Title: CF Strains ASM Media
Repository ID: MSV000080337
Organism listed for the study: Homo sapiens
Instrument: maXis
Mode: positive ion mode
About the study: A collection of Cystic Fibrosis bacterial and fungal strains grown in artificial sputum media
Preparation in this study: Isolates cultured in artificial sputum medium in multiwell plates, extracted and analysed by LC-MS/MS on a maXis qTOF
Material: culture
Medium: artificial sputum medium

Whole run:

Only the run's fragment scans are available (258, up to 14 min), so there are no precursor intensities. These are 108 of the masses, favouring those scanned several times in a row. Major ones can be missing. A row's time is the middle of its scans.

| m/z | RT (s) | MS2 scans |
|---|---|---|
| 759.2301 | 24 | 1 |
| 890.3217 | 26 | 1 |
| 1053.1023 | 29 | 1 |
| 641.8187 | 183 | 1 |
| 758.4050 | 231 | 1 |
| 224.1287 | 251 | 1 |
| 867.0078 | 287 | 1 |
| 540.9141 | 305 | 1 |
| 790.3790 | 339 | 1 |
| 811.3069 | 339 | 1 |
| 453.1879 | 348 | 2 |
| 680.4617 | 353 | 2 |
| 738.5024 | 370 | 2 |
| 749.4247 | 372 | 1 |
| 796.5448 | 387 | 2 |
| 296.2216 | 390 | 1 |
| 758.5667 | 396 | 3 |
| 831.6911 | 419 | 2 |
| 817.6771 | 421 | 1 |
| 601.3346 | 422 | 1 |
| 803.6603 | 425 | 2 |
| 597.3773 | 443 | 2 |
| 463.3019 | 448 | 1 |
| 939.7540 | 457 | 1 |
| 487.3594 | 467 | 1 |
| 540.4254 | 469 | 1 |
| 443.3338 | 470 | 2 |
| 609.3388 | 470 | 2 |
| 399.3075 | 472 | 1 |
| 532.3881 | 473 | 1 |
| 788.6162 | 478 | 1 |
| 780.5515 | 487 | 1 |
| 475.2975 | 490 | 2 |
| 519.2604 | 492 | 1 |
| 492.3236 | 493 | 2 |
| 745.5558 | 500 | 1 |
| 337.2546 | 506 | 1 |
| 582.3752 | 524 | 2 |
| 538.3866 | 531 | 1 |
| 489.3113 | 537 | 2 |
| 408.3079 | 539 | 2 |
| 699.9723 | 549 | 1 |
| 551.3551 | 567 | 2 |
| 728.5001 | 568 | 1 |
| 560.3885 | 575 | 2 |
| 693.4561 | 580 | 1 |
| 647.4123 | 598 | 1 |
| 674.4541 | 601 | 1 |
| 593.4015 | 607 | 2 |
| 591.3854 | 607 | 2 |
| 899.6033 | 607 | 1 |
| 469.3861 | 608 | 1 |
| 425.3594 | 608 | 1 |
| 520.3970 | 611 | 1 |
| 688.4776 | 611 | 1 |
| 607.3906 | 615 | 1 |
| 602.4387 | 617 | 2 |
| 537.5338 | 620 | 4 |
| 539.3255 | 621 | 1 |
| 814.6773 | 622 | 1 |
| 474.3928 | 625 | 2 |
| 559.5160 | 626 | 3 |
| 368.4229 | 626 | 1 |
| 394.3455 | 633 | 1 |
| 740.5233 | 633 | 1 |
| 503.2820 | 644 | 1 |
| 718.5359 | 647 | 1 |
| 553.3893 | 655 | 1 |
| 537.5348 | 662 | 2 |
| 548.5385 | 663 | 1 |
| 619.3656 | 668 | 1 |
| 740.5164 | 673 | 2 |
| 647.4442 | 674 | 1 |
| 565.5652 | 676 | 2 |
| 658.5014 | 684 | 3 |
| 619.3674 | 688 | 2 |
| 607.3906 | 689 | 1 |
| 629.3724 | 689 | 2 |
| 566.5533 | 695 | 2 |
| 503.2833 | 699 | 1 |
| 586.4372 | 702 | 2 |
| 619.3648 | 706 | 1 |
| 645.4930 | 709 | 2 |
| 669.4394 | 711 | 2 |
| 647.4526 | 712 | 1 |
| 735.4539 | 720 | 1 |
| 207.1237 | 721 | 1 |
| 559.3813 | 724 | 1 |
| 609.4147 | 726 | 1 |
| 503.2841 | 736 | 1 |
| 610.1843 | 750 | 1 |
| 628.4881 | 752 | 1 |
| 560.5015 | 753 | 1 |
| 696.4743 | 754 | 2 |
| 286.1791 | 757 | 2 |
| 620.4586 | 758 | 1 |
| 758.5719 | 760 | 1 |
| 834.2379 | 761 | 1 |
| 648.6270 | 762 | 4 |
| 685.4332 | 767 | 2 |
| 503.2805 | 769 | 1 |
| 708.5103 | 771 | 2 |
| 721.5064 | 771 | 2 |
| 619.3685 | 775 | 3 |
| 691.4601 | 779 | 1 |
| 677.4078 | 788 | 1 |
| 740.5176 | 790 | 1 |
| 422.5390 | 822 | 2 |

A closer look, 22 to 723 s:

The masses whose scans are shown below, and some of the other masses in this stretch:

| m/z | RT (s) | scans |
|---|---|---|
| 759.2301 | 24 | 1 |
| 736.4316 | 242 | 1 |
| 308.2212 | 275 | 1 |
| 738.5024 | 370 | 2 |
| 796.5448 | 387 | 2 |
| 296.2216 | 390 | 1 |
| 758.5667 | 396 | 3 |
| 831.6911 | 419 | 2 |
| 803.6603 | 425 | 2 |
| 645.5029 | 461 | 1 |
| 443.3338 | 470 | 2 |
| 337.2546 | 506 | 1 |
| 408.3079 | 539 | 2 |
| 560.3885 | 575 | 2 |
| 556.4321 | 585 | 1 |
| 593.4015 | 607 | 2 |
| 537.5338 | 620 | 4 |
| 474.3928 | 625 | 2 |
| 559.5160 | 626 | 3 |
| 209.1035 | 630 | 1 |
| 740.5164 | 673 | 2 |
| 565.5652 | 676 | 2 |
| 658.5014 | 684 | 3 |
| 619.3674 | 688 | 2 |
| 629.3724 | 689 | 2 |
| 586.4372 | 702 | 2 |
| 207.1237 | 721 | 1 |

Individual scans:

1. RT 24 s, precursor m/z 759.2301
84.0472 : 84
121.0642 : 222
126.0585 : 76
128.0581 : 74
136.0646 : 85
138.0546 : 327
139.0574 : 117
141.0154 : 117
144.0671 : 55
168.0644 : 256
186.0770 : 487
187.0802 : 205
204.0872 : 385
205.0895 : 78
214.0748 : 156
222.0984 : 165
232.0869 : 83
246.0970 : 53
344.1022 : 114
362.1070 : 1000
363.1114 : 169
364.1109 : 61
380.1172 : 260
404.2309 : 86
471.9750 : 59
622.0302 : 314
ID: Tentative composition C28H43N2O22+.
Peak formulas, by exact mass: 380.1172 C14H22NO11+; 362.1070 C14H20NO10+; 246.0970 C10H16NO6+; 222.0984 C8H16NO6+; 204.0872 C8H14NO5+; 186.0770 C8H12NO4+; 168.0644 C8H10NO3+; 138.0546 C7H8NO2+; 121.0642 C8H9O+

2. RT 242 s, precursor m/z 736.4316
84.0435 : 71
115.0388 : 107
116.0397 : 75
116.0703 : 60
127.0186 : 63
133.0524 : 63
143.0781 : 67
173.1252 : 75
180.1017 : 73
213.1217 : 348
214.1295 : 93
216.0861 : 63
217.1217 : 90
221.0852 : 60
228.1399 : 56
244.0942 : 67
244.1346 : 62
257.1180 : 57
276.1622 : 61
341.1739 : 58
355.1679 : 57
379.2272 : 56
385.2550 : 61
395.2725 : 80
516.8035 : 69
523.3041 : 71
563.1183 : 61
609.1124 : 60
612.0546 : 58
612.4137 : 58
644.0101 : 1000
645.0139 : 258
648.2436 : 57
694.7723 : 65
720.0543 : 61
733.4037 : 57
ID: Low-mass fragments fit 116.0703 C5H10NO2+, 115.0388 C5H7O3+.

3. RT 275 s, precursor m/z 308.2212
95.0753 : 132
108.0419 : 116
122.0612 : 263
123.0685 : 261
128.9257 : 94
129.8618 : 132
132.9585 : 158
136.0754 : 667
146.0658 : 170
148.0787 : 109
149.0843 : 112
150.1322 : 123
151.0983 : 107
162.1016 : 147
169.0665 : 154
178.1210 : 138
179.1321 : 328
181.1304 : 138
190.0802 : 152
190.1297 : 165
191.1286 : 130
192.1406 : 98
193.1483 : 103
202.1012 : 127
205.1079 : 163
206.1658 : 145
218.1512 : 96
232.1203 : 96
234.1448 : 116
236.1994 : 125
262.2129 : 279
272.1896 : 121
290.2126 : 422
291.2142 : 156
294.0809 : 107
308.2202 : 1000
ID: C18H30NO3+; most likely C18H29NO3 as [M+H]+. No structure assigned.

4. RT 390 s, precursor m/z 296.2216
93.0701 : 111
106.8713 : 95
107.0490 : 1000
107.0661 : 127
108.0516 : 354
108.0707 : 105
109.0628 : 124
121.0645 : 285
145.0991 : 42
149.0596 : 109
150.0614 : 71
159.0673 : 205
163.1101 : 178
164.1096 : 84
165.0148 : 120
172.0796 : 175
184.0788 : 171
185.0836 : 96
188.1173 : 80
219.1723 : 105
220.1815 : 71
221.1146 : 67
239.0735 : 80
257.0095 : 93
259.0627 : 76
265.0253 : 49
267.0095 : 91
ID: Tentative composition C17H30NO3+.

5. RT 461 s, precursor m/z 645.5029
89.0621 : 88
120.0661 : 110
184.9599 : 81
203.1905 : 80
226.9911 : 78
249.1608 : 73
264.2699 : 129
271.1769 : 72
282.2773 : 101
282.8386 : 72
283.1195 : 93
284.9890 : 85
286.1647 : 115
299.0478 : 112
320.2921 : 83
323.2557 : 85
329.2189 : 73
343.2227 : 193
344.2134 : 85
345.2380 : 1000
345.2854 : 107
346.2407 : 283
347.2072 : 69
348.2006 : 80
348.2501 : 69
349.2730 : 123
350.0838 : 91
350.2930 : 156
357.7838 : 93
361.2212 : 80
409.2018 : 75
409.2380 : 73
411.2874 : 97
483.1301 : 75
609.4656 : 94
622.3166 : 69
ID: Low-mass fragments fit 120.0661 C4H10NO3+. Ranked ion formulas (unconfirmed): C35H69N2O8+, score 0.08.

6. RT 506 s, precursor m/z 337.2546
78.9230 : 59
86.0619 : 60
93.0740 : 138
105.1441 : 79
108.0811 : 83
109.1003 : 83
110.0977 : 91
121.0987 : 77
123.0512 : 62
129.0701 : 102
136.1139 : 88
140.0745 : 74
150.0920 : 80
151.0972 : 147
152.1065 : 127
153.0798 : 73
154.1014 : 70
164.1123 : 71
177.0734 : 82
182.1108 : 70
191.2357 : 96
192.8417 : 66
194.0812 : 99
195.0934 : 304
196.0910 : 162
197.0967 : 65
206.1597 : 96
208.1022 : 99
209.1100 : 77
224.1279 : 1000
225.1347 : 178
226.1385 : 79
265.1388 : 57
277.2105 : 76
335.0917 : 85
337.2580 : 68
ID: Low-mass fragments fit 129.0701 C10H9+, 110.0977 C7H12N+, 108.0811 C7H10N+.

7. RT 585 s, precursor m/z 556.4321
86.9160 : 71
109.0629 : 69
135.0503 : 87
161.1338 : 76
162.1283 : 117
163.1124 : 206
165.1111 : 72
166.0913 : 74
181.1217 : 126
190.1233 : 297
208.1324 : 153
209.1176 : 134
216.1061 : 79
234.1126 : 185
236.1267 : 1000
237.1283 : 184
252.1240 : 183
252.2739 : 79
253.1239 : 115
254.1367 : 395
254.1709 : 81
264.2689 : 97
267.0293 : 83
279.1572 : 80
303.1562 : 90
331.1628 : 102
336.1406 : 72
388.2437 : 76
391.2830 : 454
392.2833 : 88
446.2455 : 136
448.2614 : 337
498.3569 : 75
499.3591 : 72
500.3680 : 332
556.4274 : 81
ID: Mass differences fit C4H8 to 500.3680. Low-mass fragments fit 162.1283 C11H16N+, 161.1338 C12H17+.

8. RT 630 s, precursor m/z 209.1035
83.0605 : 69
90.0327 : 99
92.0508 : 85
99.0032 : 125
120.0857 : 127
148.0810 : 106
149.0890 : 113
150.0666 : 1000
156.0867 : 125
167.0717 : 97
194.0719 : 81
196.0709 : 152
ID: Tentative composition C9H13N4O2+. A better scan would help confirm this.
Peak formulas, by exact mass: 150.0666 C7H8N3O+; 92.0508 C6H6N+; 90.0327 C6H4N+; 83.0605 C4H7N2+

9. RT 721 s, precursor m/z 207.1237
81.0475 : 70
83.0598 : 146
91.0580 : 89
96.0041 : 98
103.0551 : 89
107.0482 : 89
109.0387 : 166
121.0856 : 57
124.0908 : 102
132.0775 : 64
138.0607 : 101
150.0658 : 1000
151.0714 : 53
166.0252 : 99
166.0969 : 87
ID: Low-mass fragments fit 121.0856 C5H13O3+. Ranked ion formulas (unconfirmed): C10H15N4O+, score 0.36.

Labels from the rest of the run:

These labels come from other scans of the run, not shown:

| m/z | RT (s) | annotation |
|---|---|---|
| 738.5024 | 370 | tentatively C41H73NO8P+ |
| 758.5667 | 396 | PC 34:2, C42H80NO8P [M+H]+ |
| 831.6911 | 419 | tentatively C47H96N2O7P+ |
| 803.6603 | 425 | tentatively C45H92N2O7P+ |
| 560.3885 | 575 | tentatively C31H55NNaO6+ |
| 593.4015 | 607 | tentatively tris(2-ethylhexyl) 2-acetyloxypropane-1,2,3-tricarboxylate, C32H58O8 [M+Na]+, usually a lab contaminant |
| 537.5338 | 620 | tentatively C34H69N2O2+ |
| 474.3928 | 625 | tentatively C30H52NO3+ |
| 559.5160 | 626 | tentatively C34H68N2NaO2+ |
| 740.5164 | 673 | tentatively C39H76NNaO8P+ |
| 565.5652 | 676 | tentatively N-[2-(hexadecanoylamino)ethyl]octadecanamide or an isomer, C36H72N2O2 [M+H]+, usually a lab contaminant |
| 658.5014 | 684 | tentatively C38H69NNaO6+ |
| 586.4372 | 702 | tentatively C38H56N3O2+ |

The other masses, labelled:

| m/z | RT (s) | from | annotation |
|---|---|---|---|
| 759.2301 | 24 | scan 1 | tentatively C28H43N2O22+ |
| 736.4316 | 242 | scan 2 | unknown |
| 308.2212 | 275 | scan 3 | probably C18H29NO3 [M+H]+ |
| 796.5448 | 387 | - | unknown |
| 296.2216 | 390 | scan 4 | tentatively C17H30NO3+ |
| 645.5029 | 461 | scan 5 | unknown |
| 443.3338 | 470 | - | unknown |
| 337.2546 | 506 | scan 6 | unknown |
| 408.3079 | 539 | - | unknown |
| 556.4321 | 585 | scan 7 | unknown |
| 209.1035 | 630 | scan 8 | tentatively C9H13N4O2+ |
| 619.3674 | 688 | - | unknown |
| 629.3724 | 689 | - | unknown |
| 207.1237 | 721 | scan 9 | unknown |